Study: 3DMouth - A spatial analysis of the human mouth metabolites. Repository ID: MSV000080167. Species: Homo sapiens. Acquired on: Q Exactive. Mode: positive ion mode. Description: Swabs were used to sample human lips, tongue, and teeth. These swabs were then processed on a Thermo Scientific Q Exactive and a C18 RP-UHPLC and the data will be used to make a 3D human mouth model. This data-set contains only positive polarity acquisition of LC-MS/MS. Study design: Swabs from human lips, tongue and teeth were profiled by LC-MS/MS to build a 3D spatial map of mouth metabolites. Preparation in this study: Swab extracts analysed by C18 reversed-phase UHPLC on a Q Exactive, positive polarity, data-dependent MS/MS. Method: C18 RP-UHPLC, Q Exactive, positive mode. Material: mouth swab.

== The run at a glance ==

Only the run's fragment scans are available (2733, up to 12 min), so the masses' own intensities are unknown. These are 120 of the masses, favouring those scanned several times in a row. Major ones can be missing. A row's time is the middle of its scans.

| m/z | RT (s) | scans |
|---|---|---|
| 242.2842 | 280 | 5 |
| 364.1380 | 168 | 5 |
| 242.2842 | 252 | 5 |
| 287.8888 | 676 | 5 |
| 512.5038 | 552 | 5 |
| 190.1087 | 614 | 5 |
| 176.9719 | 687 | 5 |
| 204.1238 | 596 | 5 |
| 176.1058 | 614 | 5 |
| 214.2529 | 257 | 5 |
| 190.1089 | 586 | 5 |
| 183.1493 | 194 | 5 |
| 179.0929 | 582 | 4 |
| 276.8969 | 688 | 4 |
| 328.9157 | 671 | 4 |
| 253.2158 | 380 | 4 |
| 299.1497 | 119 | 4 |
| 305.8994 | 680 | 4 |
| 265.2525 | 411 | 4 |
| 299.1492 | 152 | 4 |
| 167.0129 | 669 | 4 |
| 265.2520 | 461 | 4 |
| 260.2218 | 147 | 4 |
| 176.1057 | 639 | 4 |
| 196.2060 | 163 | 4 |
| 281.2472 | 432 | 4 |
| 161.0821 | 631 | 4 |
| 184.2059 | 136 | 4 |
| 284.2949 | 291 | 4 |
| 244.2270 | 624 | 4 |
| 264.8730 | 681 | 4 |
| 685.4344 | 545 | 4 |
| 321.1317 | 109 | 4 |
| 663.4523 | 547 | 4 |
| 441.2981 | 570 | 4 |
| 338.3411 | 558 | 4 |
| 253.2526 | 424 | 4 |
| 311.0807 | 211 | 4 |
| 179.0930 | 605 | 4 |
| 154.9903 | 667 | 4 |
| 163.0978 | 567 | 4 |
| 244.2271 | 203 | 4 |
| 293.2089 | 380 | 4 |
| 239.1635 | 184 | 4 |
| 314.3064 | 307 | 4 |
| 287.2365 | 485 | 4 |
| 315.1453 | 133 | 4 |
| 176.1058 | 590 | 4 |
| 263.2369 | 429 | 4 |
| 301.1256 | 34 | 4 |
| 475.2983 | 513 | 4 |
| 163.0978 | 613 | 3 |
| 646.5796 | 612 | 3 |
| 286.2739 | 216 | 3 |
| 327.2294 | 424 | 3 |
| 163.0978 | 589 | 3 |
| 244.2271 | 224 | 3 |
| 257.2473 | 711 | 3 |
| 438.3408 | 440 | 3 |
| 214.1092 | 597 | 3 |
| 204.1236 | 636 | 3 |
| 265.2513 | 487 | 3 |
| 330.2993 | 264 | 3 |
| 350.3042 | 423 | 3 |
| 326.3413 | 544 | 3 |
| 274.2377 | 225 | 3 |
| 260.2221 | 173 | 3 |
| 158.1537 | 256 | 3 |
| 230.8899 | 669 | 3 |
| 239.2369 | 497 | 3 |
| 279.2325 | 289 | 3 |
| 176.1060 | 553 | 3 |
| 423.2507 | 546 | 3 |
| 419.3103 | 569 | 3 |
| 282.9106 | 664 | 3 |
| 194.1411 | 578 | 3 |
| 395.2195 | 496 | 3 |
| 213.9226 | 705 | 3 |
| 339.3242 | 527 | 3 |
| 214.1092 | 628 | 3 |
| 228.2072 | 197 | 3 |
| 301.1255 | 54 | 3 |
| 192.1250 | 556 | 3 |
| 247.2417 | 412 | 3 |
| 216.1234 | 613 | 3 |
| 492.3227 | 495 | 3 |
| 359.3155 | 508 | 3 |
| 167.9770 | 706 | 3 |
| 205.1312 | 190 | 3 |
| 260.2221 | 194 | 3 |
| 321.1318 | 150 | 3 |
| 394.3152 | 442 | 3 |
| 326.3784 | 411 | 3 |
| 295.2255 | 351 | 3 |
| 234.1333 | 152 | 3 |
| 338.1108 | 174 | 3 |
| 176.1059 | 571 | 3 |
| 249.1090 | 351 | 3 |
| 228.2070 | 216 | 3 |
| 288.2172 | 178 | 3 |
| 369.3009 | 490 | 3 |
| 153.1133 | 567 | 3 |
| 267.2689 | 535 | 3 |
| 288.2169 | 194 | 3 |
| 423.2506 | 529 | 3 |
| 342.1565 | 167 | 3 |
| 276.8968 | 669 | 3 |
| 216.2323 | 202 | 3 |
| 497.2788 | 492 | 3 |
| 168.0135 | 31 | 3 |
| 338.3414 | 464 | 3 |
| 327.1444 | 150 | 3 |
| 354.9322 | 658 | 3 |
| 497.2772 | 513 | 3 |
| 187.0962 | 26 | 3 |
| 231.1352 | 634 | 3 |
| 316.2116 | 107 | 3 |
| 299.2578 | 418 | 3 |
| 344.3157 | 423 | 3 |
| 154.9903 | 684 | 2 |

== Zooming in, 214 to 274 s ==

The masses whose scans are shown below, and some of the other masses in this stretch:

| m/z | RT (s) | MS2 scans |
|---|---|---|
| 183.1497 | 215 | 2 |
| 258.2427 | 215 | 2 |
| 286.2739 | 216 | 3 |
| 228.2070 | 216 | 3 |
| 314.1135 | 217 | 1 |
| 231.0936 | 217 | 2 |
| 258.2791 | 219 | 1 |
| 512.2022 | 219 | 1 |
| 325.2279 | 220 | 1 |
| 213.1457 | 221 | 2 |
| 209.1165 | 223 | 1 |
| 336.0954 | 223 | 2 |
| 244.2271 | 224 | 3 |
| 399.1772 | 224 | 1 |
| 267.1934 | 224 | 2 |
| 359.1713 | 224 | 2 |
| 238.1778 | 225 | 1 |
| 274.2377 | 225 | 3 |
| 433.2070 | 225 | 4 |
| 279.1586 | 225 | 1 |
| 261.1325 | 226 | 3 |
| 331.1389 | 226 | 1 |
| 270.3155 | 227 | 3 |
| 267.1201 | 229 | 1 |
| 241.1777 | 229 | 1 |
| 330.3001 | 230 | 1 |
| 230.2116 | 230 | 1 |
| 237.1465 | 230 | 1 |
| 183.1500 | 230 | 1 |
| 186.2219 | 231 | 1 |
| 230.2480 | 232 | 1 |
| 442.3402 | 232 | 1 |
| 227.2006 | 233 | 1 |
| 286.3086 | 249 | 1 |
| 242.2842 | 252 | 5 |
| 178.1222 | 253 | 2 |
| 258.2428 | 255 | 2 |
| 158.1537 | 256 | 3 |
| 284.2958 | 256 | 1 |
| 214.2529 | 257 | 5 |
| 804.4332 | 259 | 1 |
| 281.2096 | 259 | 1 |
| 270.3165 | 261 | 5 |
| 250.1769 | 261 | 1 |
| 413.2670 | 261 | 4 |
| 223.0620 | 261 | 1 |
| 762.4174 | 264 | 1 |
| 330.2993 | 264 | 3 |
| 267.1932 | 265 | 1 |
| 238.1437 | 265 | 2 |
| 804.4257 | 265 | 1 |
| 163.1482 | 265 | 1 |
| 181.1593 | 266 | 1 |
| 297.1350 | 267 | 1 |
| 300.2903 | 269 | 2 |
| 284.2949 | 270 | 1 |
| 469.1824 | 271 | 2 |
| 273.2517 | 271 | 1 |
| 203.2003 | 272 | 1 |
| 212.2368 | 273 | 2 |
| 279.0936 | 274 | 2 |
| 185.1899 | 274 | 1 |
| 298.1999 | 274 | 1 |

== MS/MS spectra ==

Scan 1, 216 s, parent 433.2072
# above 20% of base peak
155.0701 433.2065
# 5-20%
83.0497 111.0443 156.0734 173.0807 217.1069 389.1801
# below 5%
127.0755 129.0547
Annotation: Tentatively 1,4,7,14,17,20-hexaoxacyclohexacosane-8,13,21,26-tetrone, O=C1CCCCC(=O)OCCOCCOC(=O)CCCCC(=O)OCCOCCO1 (C20H32O10, [M+H]+). Class: Carboxylic acids and derivatives.
Chance of each structure for C20H32O10 [M+H]+:
0.67 1,4,7,14,17,20-hexaoxacyclohexacosane-8,13,21,26-tetrone, O=C1CCCCC(=O)OCCOCCOC(=O)CCCCC(=O)OCCOCCO1
0.33 none of these
Fragment ions:
m/z 83.0497 C5H7O+
m/z 111.0443 C6H7O2+
m/z 127.0755 C7H11O2+
m/z 129.0547 C6H9O3+
m/z 155.0701 C8H11O3+
m/z 173.0807 C8H13O4+
m/z 217.1069 C10H17O5+
m/z 389.1801 C18H29O9+ (loss of C2H4O)
m/z 433.2065 C20H33O10+ (precursor)

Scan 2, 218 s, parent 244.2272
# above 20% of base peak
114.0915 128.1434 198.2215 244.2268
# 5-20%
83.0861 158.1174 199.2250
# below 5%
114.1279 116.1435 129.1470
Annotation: C14H30NO2+; most likely C14H29NO2 as [M+H]+. No structure assigned. Class: Carboxylic acids and derivatives. A better scan would help confirm this.
Fragment ions:
m/z 83.0861 C6H11+
m/z 114.0915 C6H12NO+
m/z 114.1279 C7H16N+
m/z 116.1435 C7H18N+
m/z 128.1434 C8H18N+
m/z 158.1174 C8H16NO2+ (loss of C6H14)
m/z 198.2215 C13H28N+ (loss of CH2O2)
m/z 244.2268 C14H30NO2+ (precursor)

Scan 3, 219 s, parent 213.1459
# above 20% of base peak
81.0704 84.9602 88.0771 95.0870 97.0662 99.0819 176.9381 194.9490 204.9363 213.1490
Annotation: No confident match or formula.

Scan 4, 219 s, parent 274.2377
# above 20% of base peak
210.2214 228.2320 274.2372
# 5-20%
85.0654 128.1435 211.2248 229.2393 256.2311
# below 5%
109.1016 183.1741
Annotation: C15H32NO3+; most likely C15H31NO3 as [M+H]+. No structure assigned. A better scan would help confirm this.
Fragment ions:
m/z 85.0654 C5H9O+
m/z 109.1016 C8H13+
m/z 128.1435 C8H18N+
m/z 183.1741 C12H23O+ (loss of C3H9NO2)
m/z 210.2214 C14H28N+ (loss of CH2O2 + H2O)
m/z 228.2320 C14H30NO+ (loss of CH2O2)
m/z 274.2372 C15H32NO3+ (precursor)

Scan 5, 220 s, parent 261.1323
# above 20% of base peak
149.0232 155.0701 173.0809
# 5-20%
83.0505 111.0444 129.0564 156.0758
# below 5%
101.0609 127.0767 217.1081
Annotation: Probably not a sample metabolite as such: magnesium adduct ion, MgC12H19N3O2+.

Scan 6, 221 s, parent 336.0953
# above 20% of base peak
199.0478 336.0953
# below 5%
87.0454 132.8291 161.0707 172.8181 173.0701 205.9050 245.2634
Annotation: C16H15N3NaO4+; most likely C16H15N3O4 as [M+Na]+. No structure assigned. A better scan would help confirm this.
Fragment ions:
m/z 87.0454 C4H7O2+
m/z 161.0707 C9H9N2O+
m/z 199.0478 C9H8N2NaO2+
m/z 336.0953 C16H15N3NaO4+ (precursor)

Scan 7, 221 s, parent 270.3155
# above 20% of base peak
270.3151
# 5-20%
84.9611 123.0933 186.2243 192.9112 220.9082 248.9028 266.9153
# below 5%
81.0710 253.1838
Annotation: Ion formula probably C18H40N+. A better scan would help confirm this.

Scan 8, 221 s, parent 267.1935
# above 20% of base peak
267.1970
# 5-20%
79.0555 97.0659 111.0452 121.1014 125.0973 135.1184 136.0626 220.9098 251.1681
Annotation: Ion formula probably C16H27O3+. The call may need more than this one scan.
Fragment ions:
m/z 79.0555 C6H7+
m/z 97.0659 C6H9O+
m/z 111.0452 C6H7O2+
m/z 121.1014 C9H13+
m/z 125.0973 C8H13O+
m/z 135.1184 C10H15+
m/z 267.1970 C16H27O3+ (precursor)

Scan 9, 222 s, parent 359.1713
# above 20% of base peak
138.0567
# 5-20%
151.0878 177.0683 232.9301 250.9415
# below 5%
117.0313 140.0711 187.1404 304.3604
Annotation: Ion formula probably C18H23N4O4+.
Fragment ions:
m/z 138.0567 C7H8NO2+
m/z 140.0711 C7H10NO2+
m/z 151.0878 C8H11N2O+

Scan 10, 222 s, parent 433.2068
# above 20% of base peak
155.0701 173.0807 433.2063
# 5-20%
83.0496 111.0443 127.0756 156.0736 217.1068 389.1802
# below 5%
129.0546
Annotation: Tentatively 1,4,7,14,17,20-hexaoxacyclohexacosane-8,13,21,26-tetrone, O=C1CCCCC(=O)OCCOCCOC(=O)CCCCC(=O)OCCOCCO1 (C20H32O10, [M+H]+). Class: Carboxylic acids and derivatives.
Chance of each structure for C20H32O10 [M+H]+:
0.67 1,4,7,14,17,20-hexaoxacyclohexacosane-8,13,21,26-tetrone, O=C1CCCCC(=O)OCCOCCOC(=O)CCCCC(=O)OCCOCCO1
0.33 none of these
Fragment ions:
m/z 83.0496 C5H7O+
m/z 111.0443 C6H7O2+
m/z 127.0756 C7H11O2+
m/z 129.0546 C6H9O3+
m/z 155.0701 C8H11O3+
m/z 173.0807 C8H13O4+
m/z 217.1068 C10H17O5+
m/z 389.1802 C18H29O9+ (loss of C2H4O)
m/z 433.2063 C20H33O10+ (precursor)

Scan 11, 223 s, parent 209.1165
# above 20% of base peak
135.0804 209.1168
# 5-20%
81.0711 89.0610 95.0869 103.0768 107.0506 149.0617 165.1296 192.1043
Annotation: Ion formula C12H17O3+; adduct and structure open.
Fragment ions:
m/z 81.0711 C6H9+
m/z 95.0869 C7H11+
m/z 103.0768 C5H11O2+
m/z 107.0506 C7H7O+
m/z 135.0804 C9H11O+ (loss of C3H6O2)
m/z 149.0617 C9H9O2+ (loss of C3H8O)
m/z 209.1168 C12H17O3+ (precursor)

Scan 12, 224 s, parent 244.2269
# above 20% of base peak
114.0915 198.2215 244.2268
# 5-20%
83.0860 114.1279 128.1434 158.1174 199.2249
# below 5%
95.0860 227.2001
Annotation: C14H30NO2+; most likely C14H29NO2 as [M+H]+. No structure assigned. Class: Carboxylic acids and derivatives. A better scan would help confirm this.
Fragment ions:
m/z 83.0860 C6H11+
m/z 95.0860 C7H11+
m/z 114.0915 C6H12NO+
m/z 114.1279 C7H16N+
m/z 128.1434 C8H18N+
m/z 158.1174 C8H16NO2+ (loss of C6H14)
m/z 198.2215 C13H28N+ (loss of CH2O2)
m/z 227.2001 C14H27O2+ (loss of NH3)
m/z 244.2268 C14H30NO2+ (precursor)

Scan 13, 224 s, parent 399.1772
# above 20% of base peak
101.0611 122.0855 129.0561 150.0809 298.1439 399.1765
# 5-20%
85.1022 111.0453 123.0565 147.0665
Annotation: [M+Na]+ of C21H28O6, probably Bisphenol A bis(2,3-dihydroxypropyl) ether, CC(C)(c1ccc(OCC(O)CO)cc1)c1ccc(OCC(O)CO)cc1. Class: Benzene and substituted derivatives. Another ion of the same compound would help confirm this.
Fragment ions:
m/z 85.1022 C6H13+
m/z 101.0611 C5H9O2+
m/z 111.0453 C6H7O2+
m/z 129.0561 C6H9O3+
m/z 147.0665 C6H11O4+
m/z 399.1765 C21H28NaO6+ (precursor)

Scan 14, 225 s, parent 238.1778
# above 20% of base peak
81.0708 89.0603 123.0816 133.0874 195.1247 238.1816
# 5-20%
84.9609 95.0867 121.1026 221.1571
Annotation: Small ions: 89.0603 C4H9O2+. Possible markers: 89.0603 (polyethylene glycol unit).

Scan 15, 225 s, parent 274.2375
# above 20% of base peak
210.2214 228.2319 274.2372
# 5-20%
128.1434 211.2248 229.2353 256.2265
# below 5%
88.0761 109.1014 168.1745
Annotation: C15H32NO3+; most likely C15H31NO3 as [M+H]+. No structure assigned. A better scan would help confirm this.
Fragment ions:
m/z 128.1434 C8H18N+
m/z 210.2214 C14H28N+ (loss of CH2O2 + H2O)
m/z 228.2319 C14H30NO+ (loss of CH2O2)
m/z 256.2265 C15H30NO2+ (loss of H2O)
m/z 274.2372 C15H32NO3+ (precursor)

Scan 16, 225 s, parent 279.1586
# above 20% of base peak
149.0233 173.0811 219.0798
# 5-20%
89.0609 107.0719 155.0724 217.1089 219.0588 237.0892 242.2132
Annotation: C16H23O4+; most likely C16H22O4 as [M+H]+. No structure assigned. Class: Benzene and substituted derivatives.
Chance of each structure for C16H22O4 [M+H]+:
0.16 Dibutyl phthalate, CCCCOC(=O)c1ccccc1C(=O)OCCCC
0.03 Diisobutyl phthalate, CC(C)COC(=O)c1ccccc1C(=O)OCC(C)C
0.81 none of these
Fragment ions:
m/z 107.0719 C4H11O3+
m/z 149.0233 C8H5O3+
m/z 173.0811 C8H13O4+

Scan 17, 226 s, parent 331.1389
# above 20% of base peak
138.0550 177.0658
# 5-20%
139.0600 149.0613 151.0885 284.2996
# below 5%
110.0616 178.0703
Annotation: Comes out with scan 6, and together they fit one molecule, C16H15N3O4, as [M+Na]+ there and [M+NH4]+ here. The ion is then C16H19N4O4+.
Fragment ions:
m/z 138.0550 C7H8NO2+
m/z 149.0613 C9H9O2+
m/z 151.0885 C8H11N2O+
m/z 177.0658 C9H9N2O2+

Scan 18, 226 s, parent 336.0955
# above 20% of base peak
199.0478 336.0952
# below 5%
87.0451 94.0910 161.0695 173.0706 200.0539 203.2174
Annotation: C16H15N3NaO4+; most likely C16H15N3O4 as [M+Na]+. No structure assigned. A better scan would help confirm this.
Fragment ions:
m/z 199.0478 C9H8N2NaO2+
m/z 336.0952 C16H15N3NaO4+ (precursor)

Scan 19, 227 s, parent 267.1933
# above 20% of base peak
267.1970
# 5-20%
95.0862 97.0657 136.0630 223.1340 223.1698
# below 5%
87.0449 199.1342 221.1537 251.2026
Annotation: Ion formula probably C16H27O3+. The call may need more than this one scan.
Fragment ions:
m/z 87.0449 C4H7O2+
m/z 95.0862 C7H11+
m/z 97.0657 C6H9O+
m/z 199.1342 C11H19O3+ (loss of C5H8)
m/z 221.1537 C14H21O2+ (loss of C2H6O)
m/z 223.1340 C13H19O3+ (loss of C3H8)
m/z 223.1698 C14H23O2+ (loss of C2H4O)
m/z 267.1970 C16H27O3+ (precursor)

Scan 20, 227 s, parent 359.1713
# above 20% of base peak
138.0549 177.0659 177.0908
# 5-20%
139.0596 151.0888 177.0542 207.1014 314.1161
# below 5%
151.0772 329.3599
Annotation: Ion formula probably C17H27O8+. A better scan would help confirm this. Much of the strong signal is not assigned to this ion.

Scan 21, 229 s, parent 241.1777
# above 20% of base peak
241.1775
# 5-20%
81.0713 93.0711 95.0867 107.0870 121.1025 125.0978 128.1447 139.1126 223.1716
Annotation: Unassigned.

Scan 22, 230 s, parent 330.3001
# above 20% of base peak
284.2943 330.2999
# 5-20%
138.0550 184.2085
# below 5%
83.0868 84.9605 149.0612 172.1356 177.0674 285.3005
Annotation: Tentatively 2-(hexadecylamino)-3-hydroxypropanoic acid, CCCCCCCCCCCCCCCCNC(CO)C(=O)O or a related isomer (C19H39NO3, [M+H]+).
Fragment ions:
m/z 83.0868 C6H11+
m/z 284.2943 C18H38NO+ (loss of CH2O2)
m/z 330.2999 C19H40NO3+ (precursor)

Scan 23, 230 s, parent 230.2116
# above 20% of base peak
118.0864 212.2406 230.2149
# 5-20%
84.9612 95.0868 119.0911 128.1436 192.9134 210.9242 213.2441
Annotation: C13H28NO2+; most likely C13H27NO2 as [M+H]+. No structure assigned. Class: Carboxylic acids and derivatives.
Chance of each structure for C13H27NO2 [M+H]+:
0.35 CCCCCC(CC)NC(C(=O)O)C(C)C
0.04 CCCCCC(CC)NC(CCC)C(=O)O (in silico)
0.04 3-methyl-2-(octan-2-ylamino)butanoic acid, CCCCCCC(C)NC(C(=O)O)C(C)C
0.57 none of these
Fragment ions:
m/z 95.0868 C7H11+
m/z 118.0864 C5H12NO2+
m/z 128.1436 C8H18N+
m/z 230.2149 C13H28NO2+ (precursor)

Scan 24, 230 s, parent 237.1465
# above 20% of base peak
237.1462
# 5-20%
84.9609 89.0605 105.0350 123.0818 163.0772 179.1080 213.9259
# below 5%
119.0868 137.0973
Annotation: Ion formula probably C12H22NaO3+. The call may need more than this one scan.

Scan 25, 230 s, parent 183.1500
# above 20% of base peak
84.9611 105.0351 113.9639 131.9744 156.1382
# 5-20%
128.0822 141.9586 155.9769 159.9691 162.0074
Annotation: Ion formula probably C10H19N2O+. The call may need more than this one scan. Much of the strong signal is not assigned to this ion.

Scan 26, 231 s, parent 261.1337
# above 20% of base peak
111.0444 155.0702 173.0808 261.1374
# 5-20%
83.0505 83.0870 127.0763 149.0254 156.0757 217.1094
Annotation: Probably not a sample metabolite as such: magnesium adduct ion, MgC12H19N3O2+.

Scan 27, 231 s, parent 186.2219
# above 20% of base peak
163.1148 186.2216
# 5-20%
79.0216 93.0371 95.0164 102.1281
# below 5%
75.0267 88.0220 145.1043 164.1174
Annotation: Ion formula probably C12H28N+. May be an in-source fragment.

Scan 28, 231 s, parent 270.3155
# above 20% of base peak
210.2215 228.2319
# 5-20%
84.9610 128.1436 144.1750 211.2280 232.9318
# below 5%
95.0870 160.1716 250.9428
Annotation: Ion formula probably C18H40N+. Much of the strong signal is not assigned to this ion.

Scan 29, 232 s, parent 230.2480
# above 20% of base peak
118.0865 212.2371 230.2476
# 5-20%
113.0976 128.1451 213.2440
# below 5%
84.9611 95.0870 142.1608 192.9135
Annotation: Precursor loses H2O to 212.2371. Small ions: 142.1608 C9H20N+, 128.1451 C8H18N+.

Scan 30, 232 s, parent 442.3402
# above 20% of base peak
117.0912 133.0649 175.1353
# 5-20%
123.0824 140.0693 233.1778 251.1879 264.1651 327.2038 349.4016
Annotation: Ion formula probably C21H48NO8+.
Fragment ions:
m/z 117.0912 C6H13O2+
m/z 123.0824 C8H11O+
m/z 133.0649 C9H9O+
m/z 251.1879 C12H27O5+
m/z 327.2038 C14H31O8+

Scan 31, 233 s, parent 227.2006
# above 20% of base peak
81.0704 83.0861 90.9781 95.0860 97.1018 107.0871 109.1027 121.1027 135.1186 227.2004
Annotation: Ion formula C14H27O2+; adduct and structure open.
Fragment ions:
m/z 81.0704 C6H9+
m/z 83.0861 C6H11+
m/z 95.0860 C7H11+
m/z 97.1018 C7H13+
m/z 107.0871 C8H11+
m/z 109.1027 C8H13+
m/z 121.1027 C9H13+
m/z 227.2004 C14H27O2+ (precursor)

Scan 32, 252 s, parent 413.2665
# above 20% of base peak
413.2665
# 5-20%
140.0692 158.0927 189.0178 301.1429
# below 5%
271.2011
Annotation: Tentatively Diisooctyl phthalate, CC(C)CCCCCOC(=O)c1ccccc1C(=O)OCCCCCC(C)C or a related isomer (C24H38O4, [M+Na]+).

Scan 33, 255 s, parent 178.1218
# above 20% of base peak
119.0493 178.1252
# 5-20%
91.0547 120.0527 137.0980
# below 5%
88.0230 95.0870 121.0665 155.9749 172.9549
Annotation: Precursor loses C3H9N to 119.0493. Tentative formulas, best first: C11H16NO+, score 0.51. Top candidate: [M+H]+ of C11H15NO. If C11H16NO+: assigned product ions: 137.0980 C9H13O+, 121.0665 C8H9O+, 119.0493 C8H7O+, 95.0870 C7H11+, 91.0547 C7H7+.

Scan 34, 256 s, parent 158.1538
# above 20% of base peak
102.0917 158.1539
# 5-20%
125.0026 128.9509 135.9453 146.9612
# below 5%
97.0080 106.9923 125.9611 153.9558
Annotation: Ion formula probably C9H20NO+.

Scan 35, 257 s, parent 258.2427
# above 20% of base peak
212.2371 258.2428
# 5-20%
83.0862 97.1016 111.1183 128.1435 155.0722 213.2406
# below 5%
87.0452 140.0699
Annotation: C15H32NO2+; most likely C15H31NO2 as [M+H]+. No structure assigned.
Chance of each structure for C15H31NO2 [M+H]+:
0.27 2-aminopentadecanoic acid, CCCCCCCCCCCCCC(N)C(=O)O
0.73 none of these
Fragment ions:
m/z 83.0862 C6H11+
m/z 87.0452 C4H7O2+
m/z 97.1016 C7H13+
m/z 111.1183 C8H15+
m/z 128.1435 C8H18N+
m/z 212.2371 C14H30N+ (loss of CH2O2)
m/z 258.2428 C15H32NO2+ (precursor)

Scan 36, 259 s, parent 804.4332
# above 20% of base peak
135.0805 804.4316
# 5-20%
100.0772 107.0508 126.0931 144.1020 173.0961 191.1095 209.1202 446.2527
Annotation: Small ions: 126.0931 C7H12NO+, 107.0508 C7H7O+, 100.0772 C5H10NO+.

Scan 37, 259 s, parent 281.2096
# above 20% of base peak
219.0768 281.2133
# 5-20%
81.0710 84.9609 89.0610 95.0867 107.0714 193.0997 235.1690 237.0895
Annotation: Ion formula probably C17H29O3+. A better scan would help confirm this.

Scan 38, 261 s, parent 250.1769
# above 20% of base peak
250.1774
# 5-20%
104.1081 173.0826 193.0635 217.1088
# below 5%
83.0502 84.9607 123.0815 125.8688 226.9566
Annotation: Ion formula C13H25NNaO2+; adduct and structure open. Another ion of the same compound would help confirm this.

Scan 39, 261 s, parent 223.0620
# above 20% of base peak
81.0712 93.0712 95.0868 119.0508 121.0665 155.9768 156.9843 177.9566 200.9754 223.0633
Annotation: Small ions: 121.0665 C8H9O+, 93.0712 C7H9+, 81.0712 C6H9+.

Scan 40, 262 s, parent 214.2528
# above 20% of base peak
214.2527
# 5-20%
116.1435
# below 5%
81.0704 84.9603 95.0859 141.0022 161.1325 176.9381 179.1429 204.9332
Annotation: Ion formula probably C14H32N+. A better scan would help confirm this.

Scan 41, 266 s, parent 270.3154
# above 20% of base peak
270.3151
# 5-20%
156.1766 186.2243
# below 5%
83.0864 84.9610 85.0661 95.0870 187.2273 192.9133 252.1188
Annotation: Ion formula C18H40N+; adduct and structure open.

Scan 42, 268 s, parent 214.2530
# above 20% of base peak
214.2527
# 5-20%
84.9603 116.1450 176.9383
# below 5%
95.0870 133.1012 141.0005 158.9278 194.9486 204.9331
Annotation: Ion formula probably C14H32N+. A better scan would help confirm this.

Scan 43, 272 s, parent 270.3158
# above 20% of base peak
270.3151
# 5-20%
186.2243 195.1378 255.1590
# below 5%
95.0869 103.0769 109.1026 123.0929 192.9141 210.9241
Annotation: Ion formula probably C18H40N+.

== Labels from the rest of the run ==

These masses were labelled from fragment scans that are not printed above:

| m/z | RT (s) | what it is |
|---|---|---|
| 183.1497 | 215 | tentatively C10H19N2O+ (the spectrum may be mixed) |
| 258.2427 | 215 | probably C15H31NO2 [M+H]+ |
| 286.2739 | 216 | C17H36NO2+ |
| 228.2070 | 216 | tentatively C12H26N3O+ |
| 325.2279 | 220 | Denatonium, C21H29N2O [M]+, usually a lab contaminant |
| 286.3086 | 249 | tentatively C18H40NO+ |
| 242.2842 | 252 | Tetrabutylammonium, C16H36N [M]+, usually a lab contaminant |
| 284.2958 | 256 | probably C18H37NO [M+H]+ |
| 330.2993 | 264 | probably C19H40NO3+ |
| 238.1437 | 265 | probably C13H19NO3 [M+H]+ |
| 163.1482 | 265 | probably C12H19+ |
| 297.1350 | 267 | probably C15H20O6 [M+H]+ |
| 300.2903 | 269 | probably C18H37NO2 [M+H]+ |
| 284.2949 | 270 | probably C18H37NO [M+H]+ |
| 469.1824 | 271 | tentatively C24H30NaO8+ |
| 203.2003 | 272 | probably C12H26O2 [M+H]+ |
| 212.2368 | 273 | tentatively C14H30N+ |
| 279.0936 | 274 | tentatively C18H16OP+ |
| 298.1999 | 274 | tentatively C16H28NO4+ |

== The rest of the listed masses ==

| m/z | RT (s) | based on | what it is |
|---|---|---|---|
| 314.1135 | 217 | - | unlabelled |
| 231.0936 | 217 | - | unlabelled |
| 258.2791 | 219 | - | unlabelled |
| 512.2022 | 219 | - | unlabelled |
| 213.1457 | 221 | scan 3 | unlabelled |
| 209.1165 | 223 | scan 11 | C12H17O3+ |
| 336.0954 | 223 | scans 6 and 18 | probably C16H15N3O4 [M+Na]+ |
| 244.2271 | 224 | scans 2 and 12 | probably C14H29NO2 [M+H]+ |
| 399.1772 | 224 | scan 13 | likely Bisphenol A bis(2,3-dihydroxypropyl) ether, C21H28O6 [M+Na]+, usually a lab contaminant |
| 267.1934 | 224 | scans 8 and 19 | tentatively C16H27O3+ |
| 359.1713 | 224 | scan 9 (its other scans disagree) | tentatively C18H23N4O4+ |
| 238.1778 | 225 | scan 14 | unlabelled |
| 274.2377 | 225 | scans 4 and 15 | probably C15H31NO3 [M+H]+ |
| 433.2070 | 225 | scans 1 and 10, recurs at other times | tentatively 1,4,7,14,17,20-hexaoxacyclohexacosane-8,13,21,26-tetrone, C20H32O10 [M+H]+, usually a lab contaminant (perhaps background, or a peak's tail) |
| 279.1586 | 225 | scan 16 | probably C16H22O4 [M+H]+ |
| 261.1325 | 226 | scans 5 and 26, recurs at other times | probably a magnesium adduct ion (perhaps background, or a peak's tail) |
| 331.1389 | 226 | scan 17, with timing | probably [M+NH4]+ of the molecule that gives 336.0954 (C16H15N3O4) |
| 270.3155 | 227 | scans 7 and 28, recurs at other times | tentatively C18H40N+ (perhaps background, or a peak's tail) |
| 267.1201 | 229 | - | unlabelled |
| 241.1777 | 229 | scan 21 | unlabelled |
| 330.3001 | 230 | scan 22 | tentatively 2-(hexadecylamino)-3-hydroxypropanoic acid or an isomer, C19H39NO3 [M+H]+ |
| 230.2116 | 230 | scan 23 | probably C13H27NO2 [M+H]+ |
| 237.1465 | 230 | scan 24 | tentatively C12H22NaO3+ |
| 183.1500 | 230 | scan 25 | tentatively C10H19N2O+ (the spectrum may be mixed) |
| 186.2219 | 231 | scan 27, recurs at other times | tentatively C12H28N+ (perhaps background, or a peak's tail) |
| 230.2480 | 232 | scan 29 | unlabelled |
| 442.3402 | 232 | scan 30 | tentatively C21H48NO8+ |
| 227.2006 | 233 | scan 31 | C14H27O2+ |
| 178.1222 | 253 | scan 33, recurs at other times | unlabelled (perhaps background, or a peak's tail) |
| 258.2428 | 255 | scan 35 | probably C15H31NO2 [M+H]+ |
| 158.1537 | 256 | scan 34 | tentatively C9H20NO+ |
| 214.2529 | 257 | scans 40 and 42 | tentatively C14H32N+ |
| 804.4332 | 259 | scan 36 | unlabelled |
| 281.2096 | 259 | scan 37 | tentatively C17H29O3+ |
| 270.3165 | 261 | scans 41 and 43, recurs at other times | probably C18H40N+ (perhaps background, or a peak's tail) |
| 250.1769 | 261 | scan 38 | probably C13H25NNaO2+ |
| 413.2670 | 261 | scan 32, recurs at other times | tentatively Diisooctyl phthalate or an isomer, C24H38O4 [M+Na]+, usually a lab contaminant (perhaps background, or a peak's tail) |
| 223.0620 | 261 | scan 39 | unlabelled |
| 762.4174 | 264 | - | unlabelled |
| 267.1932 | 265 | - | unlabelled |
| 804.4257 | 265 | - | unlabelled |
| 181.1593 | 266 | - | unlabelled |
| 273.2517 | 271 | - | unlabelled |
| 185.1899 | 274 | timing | probably [M+H-H2O]+ of the molecule that gives 203.2003 (C12H26O2) |

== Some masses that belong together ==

- At 223 s, 2 masses probably come from one molecule, C16H15N3O4: 336.0954 [M+Na]+ and 331.1389 [M+NH4]+.
- At 272 s, 2 masses probably come from one molecule, C12H26O2: 203.2003 [M+H]+ and 185.1899 [M+H-H2O]+.